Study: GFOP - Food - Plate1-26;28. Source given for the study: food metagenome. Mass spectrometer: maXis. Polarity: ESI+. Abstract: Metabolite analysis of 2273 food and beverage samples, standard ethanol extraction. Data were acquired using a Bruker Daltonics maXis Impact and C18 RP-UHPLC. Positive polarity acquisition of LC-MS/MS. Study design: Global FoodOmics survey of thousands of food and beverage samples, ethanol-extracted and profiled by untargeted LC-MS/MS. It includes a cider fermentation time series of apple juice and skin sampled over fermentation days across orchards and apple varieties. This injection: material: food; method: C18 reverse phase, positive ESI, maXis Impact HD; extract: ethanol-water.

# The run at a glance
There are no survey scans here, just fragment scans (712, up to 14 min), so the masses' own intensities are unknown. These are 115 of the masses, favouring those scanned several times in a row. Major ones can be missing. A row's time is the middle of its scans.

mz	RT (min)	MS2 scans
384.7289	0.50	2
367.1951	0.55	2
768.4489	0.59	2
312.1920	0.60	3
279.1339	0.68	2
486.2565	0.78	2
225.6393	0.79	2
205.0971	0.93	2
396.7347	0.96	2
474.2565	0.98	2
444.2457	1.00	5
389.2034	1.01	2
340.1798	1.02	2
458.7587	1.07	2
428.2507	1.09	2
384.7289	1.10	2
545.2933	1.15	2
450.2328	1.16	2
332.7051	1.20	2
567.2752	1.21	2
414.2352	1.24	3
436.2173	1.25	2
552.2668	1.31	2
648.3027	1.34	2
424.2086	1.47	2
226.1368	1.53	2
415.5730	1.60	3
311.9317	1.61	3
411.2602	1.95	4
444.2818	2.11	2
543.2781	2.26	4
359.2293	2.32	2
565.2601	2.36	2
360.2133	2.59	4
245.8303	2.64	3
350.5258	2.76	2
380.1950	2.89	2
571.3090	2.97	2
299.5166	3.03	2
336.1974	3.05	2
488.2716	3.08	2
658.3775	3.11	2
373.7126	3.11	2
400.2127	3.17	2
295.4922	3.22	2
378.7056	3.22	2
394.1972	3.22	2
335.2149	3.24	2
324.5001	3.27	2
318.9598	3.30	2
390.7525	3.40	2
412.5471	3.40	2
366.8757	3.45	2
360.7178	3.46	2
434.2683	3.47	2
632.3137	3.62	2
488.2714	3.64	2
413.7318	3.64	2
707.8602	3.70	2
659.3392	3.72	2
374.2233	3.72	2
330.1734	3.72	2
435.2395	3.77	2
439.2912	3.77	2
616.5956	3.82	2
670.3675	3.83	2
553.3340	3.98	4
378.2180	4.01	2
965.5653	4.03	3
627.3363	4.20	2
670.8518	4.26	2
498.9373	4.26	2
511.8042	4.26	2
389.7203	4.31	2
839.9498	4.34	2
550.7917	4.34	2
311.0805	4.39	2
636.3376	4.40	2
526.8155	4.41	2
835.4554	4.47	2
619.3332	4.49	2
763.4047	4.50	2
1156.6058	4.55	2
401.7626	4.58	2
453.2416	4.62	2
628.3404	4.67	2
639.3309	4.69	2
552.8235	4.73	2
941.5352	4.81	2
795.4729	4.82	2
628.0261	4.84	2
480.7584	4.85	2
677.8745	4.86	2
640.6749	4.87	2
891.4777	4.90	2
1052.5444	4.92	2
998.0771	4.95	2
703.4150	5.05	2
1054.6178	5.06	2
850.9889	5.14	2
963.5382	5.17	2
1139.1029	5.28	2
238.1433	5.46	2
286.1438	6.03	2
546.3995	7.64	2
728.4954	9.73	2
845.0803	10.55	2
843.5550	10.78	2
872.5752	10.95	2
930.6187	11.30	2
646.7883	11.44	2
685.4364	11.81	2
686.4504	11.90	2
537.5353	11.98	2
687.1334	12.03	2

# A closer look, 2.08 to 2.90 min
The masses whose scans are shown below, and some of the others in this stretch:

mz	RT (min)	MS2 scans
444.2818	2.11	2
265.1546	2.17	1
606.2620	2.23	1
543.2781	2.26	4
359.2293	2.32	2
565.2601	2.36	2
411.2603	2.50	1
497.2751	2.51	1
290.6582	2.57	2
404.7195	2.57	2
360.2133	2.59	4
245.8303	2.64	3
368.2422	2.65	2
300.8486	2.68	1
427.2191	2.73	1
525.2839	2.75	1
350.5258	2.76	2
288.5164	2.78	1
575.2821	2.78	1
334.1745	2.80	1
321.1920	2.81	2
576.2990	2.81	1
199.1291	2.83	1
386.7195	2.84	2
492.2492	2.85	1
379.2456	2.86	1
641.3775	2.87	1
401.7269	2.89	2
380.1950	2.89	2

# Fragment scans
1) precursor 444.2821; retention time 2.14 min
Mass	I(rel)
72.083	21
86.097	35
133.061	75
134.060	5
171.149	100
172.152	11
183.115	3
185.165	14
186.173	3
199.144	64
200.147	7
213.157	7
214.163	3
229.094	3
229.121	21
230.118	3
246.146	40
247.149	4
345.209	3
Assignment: Tentatively CCC(C)C(NC(=O)C(NC(=O)C(N)C(C)C)C(C)C)C(=O)NC(CC(N)=O)C(=O)O or a related isomer (C20H37N5O6, [M+H]+).
Annotated peaks: 199.144 C10H19N2O2+ | 185.165 C10H21N2O+ | 171.149 C9H19N2O+ | 134.060 C8H8NO+ | 133.061 C4H9N2O3+ | 86.097 C5H12N+
Structure candidates for C20H37N5O6 [M+H]+, most likely first: CCC(C)C(NC(=O)C(NC(=O)C(N)C(C)C)C(C)C)C(=O)NC(CC(N)=O)C(=O)O (0.13) | CC(C)CC(NC(=O)C(NC(=O)C(N)C(C)C)C(C)C)C(=O)NC(CC(N)=O)C(=O)O (in silico) (0.03) | not listed (0.84)

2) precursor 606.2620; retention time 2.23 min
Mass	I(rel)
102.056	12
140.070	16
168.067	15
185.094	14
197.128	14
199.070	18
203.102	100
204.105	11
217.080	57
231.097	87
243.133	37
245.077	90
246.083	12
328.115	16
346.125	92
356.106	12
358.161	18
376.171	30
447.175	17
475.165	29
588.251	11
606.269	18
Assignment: Likely formula C24H39N5O13 ([M+H]+, ion C24H40N5O13+).
Annotated peaks: 588.251 C24H38N5O12+ (loss of H2O) | 475.165 C18H27N4O11+ | 376.171 C15H26N3O8+ | 358.161 C15H24N3O7+ | 356.106 C9H18N5O10+ | 346.125 C13H20N3O8+ | 328.115 C13H18N3O7+ | 245.077 C9H13N2O6+ | 243.133 C11H19N2O4+ | 231.097 C9H15N2O5+ | 203.102 C8H15N2O4+ | 199.070 C8H11N2O4+ | 197.128 C10H17N2O2+ | 185.094 C11H11N3+• | 140.070 C7H10NO2+

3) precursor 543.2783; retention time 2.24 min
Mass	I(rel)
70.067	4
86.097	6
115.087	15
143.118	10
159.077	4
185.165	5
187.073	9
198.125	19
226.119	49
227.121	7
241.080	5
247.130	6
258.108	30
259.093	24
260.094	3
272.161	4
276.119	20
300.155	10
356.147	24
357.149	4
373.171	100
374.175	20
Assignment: Likely formula C23H38N6O9 ([M+H]+, ion C23H39N6O9+).
Annotated peaks: 373.171 C15H25N4O7+ | 300.155 C13H22N3O5+ | 276.119 C10H18N3O6+ | 272.161 C12H22N3O4+ | 258.108 C10H16N3O5+ | 226.119 C10H16N3O3+ | 187.073 C8H7N6+ | 185.165 C10H21N2O+ | 159.077 C6H11N2O3+ | 143.118 C7H15N2O+ | 115.087 C5H11N2O+ | 86.097 C5H12N+

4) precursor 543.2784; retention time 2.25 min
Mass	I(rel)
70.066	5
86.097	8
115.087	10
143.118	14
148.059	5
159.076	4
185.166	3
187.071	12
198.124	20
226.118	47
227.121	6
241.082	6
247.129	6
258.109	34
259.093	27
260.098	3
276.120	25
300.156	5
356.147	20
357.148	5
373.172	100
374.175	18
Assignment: Likely formula C23H38N6O9 ([M+H]+, ion C23H39N6O9+).
Annotated peaks: 373.172 C15H25N4O7+ | 300.156 C13H22N3O5+ | 276.120 C10H18N3O6+ | 258.109 C10H16N3O5+ | 226.118 C10H16N3O3+ | 198.124 C9H16N3O2+ | 187.071 C7H11N2O4+ | 143.118 C7H15N2O+ | 115.087 C5H11N2O+ | 86.097 C5H12N+ | 70.066 C4H8N+

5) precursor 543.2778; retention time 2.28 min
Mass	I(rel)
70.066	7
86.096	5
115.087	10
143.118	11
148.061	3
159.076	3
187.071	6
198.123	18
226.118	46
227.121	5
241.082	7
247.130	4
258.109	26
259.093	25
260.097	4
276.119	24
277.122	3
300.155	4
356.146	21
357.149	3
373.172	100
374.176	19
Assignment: Likely formula C23H38N6O9 ([M+H]+, ion C23H39N6O9+).
Annotated peaks: 373.172 C15H25N4O7+ | 356.146 C15H22N3O7+ | 300.155 C13H22N3O5+ | 276.119 C10H18N3O6+ | 258.109 C10H16N3O5+ | 226.118 C10H16N3O3+ | 198.123 C9H16N3O2+ | 187.071 C7H11N2O4+ | 143.118 C7H15N2O+ | 115.087 C5H11N2O+ | 86.096 C5H12N+

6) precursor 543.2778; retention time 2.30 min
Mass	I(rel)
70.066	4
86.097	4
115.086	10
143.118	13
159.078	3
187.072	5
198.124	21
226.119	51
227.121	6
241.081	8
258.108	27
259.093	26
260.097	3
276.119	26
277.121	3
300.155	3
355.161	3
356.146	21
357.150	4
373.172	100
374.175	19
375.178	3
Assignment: Likely formula C23H38N6O9 ([M+H]+, ion C23H39N6O9+).
Annotated peaks: 373.172 C15H25N4O7+ | 356.146 C15H22N3O7+ | 276.119 C10H18N3O6+ | 258.108 C10H16N3O5+ | 241.081 C10H13N2O5+ | 226.119 C10H16N3O3+ | 198.124 C9H16N3O2+ | 143.118 C7H15N2O+ | 115.086 C5H11N2O+ | 86.097 C5H12N+
Structure candidates for C23H38N6O9 [M+H]+, most likely first: CCC(C)C(NC(=O)CN)C(=O)N1CCCC1C(=O)NC(CCC(N)=O)C(=O)NC(CCC(=O)O)C(=O)O (in silico) (0.12) | CC(C)CC(NC(=O)CN)C(=O)N1CCCC1C(=O)NC(CCC(N)=O)C(=O)NC(CCC(=O)O)C(=O)O (in silico) (0.09) | not listed (0.79)

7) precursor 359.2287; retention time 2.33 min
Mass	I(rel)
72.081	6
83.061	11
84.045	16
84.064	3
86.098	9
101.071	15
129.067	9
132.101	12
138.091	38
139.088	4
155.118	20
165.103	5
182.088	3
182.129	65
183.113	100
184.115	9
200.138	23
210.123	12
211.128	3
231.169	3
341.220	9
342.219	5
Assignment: Tentatively Gln-Val-Leu, CC(C)CC(NC(=O)C(NC(=O)C(N)CCC(N)=O)C(C)C)C(=O)O or a related isomer (C16H30N4O5, [M+H]+). Class: Carboxylic acids and derivatives.
Annotated peaks: 341.220 C16H29N4O4+ (loss of H2O) | 210.123 C10H16N3O2+ | 200.138 C9H18N3O2+ | 183.113 C9H15N2O2+ | 182.129 C9H16N3O+ | 165.103 C9H13N2O+ | 155.118 C8H15N2O+ | 138.091 C8H12NO+ | 132.101 C6H14NO2+ | 129.067 C5H9N2O2+ | 101.071 C4H9N2O+ | 84.045 C4H6NO+ | 83.061 C4H7N2+ | 72.081 C4H10N+
Structure candidates for C16H30N4O5 [M+H]+, most likely first: Gln-Val-Leu, CC(C)CC(NC(=O)C(NC(=O)C(N)CCC(N)=O)C(C)C)C(=O)O (0.37) | Gln-Val-Ile, CCC(C)C(NC(=O)C(NC(=O)C(N)CCC(N)=O)C(C)C)C(=O)O (0.11) | not listed (0.52)

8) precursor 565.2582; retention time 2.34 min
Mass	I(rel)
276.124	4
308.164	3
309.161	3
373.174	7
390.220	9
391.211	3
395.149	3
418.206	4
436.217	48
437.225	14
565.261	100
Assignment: Likely formula C23H38N6O9 ([M+Na]+, ion C23H38N6NaO9+). Another ion of the same compound would help confirm this.
Annotated peaks: 565.261 C23H38N6NaO9+ precursor | 436.217 C18H31N5NaO6+

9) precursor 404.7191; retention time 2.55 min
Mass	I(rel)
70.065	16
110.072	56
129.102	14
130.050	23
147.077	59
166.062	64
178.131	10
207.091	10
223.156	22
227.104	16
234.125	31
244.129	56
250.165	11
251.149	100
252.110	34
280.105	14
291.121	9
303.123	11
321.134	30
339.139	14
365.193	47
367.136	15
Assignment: Small ions: 130.050 C5H8NO3+, 70.065 C4H8N+. Often a marker: 70.065 (proline immonium); isomers are possible.

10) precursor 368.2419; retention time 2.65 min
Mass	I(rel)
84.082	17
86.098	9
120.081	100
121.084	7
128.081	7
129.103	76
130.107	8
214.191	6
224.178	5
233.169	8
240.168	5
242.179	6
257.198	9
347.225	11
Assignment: Small ions: 129.103 C6H13N2O+, 120.081 C8H10N+, 84.082 C5H10N+. Often a marker: 120.081 (phenylalanine immonium), 84.082 (lysine or pipecolate immonium); isomers are possible.

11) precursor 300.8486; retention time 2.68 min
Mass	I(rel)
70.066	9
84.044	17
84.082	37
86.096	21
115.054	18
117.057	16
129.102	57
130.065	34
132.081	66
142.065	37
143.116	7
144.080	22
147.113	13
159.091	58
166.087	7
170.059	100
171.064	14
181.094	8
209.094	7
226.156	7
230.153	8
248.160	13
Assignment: Small ions: 86.096 C5H12N+, 84.082 C5H10N+, 84.044 C4H6NO+, 70.066 C4H8N+. Often a marker: 86.096 (leucine or isoleucine immonium), 84.082 (lysine or pipecolate immonium), 84.044 (glutamate or glutamine fragment); isomers are possible.

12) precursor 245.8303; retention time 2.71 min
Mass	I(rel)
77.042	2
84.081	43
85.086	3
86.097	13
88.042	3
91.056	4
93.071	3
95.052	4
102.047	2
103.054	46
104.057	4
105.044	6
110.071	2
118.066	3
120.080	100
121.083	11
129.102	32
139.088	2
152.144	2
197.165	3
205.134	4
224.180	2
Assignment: No confident match or formula.

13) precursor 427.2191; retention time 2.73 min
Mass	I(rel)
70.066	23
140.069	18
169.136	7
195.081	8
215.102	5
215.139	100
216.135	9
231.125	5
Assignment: Likely formula C19H30N4O7 ([M+H]+, ion C19H31N4O7+). Class: Polypeptides.
Annotated peaks: 215.139 C10H19N2O3+ | 215.102 C9H15N2O4+ | 195.081 C14H11O+ | 140.069 C5H8N4O+• | 70.066 C4H8N+

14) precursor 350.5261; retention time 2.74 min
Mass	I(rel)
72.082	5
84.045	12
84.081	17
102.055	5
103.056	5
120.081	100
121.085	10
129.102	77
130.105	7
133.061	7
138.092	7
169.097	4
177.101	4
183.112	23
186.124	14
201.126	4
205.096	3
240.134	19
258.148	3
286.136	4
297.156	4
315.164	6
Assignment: Small ions: 138.092 C8H12NO+, 120.081 C8H10N+, 102.055 C4H8NO2+, 84.081 C5H10N+, 84.045 C4H6NO+. Often a marker: 120.081 (phenylalanine immonium), 84.081 (lysine or pipecolate immonium); isomers are possible.

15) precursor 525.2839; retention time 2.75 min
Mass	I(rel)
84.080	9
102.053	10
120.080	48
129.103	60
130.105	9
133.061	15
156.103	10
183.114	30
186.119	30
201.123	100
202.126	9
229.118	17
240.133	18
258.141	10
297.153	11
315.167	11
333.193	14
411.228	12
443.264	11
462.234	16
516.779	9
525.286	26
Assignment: Small ions: 129.103 C6H13N2O+, 84.080 C5H10N+.

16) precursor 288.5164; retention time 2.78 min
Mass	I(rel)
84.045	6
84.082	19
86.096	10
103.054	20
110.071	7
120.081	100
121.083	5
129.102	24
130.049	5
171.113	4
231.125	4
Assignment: Small ions: 86.096 C5H12N+, 84.045 C4H6NO+.

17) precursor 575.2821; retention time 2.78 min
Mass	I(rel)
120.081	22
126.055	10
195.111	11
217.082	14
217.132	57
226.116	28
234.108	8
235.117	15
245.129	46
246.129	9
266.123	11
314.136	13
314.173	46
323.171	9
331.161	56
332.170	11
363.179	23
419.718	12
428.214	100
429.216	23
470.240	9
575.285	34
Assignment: Likely NC(=O)CCC(NC(=O)C1CCCN1C(=O)C1CCCN1C(=O)C(N)Cc1ccccc1)C(=O)NC(CO)C(=O)O or a close isomer (C27H38N6O8, [M+H]+).
Annotated peaks: 575.285 C27H39N6O8+ precursor | 470.240 C24H32N5O5+ | 428.214 C18H30N5O7+ | 331.161 C13H23N4O6+ | 245.129 C14H17N2O2+ | 235.117 C10H19O6+ | 234.108 C8H16N3O5+ | 126.055 C6H8NO2+ | 120.081 C8H10N+

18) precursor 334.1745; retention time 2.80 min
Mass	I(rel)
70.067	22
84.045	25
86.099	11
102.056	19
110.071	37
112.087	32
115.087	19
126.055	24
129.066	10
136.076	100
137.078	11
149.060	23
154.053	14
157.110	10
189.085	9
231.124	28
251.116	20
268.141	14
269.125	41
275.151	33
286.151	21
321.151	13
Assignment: Small ions: 115.087 C5H11N2O+, 102.056 C4H8NO2+, 84.045 C4H6NO+. Often a marker: 84.045 (glutamate or glutamine fragment); isomers are possible.

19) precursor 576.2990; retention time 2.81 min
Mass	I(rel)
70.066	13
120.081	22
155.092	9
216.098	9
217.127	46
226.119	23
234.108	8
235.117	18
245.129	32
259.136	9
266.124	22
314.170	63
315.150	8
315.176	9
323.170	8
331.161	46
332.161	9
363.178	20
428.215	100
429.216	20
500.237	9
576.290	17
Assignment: Small ions: 120.081 C8H10N+. Often a marker: 120.081 (phenylalanine immonium); isomers are possible.

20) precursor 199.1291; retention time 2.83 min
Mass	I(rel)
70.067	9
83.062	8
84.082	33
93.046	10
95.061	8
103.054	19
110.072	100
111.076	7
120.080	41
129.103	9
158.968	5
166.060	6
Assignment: Small ions: 95.061 C5H7N2+, 84.082 C5H10N+. Often a marker: 84.082 (lysine or pipecolate immonium); isomers are possible.

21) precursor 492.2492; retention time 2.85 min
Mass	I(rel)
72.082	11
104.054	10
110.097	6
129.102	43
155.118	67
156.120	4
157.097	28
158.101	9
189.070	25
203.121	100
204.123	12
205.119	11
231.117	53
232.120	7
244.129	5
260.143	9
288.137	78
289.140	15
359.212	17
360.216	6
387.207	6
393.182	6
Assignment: Likely formula C20H37N5O7S ([M+H]+, ion C20H38N5O7S+). Class: Polypeptides.
Annotated peaks: 387.207 C17H31N4O4S+ | 359.212 C16H31N4O3S+ | 288.137 C12H22N3O3S+ | 244.129 C10H18N3O4+ | 205.119 C8H17N2O4+ | 203.121 C9H19N2OS+ | 157.097 C7H13N2O2+ | 155.118 C8H15N2O+ | 129.102 C6H13N2O+ | 110.097 C7H12N+ | 104.054 C4H10NS+
Structure candidates for C20H37N5O7S [M+H]+, most likely first: CSCCC(NC(=O)C(N)C(C)C)C(=O)NCC(=O)NC(C(=O)NC(CO)C(=O)O)C(C)C (in silico) (0.15) | not listed (0.85)

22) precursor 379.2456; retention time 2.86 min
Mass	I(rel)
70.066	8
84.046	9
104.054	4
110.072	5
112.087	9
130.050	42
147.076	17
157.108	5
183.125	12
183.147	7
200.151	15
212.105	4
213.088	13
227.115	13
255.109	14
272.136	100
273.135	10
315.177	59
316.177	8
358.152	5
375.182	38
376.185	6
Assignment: Small ions: 147.076 C5H11N2O3+, 130.050 C5H8NO3+, 70.066 C4H8N+.

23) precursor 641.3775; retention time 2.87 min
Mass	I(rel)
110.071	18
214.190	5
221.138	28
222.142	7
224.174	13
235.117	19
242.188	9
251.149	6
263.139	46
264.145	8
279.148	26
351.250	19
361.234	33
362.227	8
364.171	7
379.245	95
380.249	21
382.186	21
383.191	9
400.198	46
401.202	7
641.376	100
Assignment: Likely formula C32H48N8O6 ([M+H]+, ion C32H49N8O6+). Class: Polypeptides.
Annotated peaks: 641.376 C32H49N8O6+ precursor | 400.198 C20H26N5O4+ | 382.186 C20H24N5O3+ | 364.171 C15H22N7O4+ | 263.139 C14H19N2O3+ | 110.071 C5H8N3+
Structure candidates for C32H48N8O6 [M+H]+, most likely first: CCC(C)C(NC(=O)C(N)CCCCN)C(=O)NC(Cc1cnc[nH]1)C(=O)N1CCCC1C(=O)NC(Cc1ccccc1)C(=O)O (0.21) | not listed (0.79)

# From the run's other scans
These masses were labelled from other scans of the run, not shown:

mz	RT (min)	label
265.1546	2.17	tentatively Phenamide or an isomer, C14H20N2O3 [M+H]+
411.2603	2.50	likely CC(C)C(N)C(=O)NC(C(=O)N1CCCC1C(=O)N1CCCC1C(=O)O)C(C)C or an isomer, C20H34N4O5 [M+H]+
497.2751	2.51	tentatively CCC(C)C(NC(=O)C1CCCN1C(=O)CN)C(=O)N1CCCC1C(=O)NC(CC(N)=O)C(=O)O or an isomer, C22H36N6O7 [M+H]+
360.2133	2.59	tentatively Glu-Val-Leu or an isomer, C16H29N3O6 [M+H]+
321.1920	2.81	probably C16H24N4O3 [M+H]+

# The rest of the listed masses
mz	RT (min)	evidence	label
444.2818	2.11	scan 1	tentatively CCC(C)C(NC(=O)C(NC(=O)C(N)C(C)C)C(C)C)C(=O)NC(CC(N)=O)C(=O)O or an isomer, C20H37N5O6 [M+H]+
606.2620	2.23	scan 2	probably C24H39N5O13 [M+H]+
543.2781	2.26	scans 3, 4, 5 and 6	probably C23H38N6O9 [M+H]+
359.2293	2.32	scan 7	tentatively Gln-Val-Leu or an isomer, C16H30N4O5 [M+H]+
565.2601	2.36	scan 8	probably C23H38N6O9 [M+Na]+
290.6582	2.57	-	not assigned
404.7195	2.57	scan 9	not assigned
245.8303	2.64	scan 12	not assigned
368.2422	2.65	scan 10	not assigned
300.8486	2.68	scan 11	not assigned
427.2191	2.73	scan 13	probably C19H30N4O7 [M+H]+
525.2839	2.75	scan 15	not assigned
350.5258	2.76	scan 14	not assigned
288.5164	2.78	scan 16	not assigned
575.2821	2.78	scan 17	likely NC(=O)CCC(NC(=O)C1CCCN1C(=O)C1CCCN1C(=O)C(N)Cc1ccccc1)C(=O)NC(CO)C(=O)O or an isomer, C27H38N6O8 [M+H]+
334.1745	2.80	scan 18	not assigned
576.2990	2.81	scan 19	not assigned
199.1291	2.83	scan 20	not assigned
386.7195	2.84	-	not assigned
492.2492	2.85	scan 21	probably C20H37N5O7S [M+H]+
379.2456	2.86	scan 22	not assigned
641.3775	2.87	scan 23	probably C32H48N8O6 [M+H]+
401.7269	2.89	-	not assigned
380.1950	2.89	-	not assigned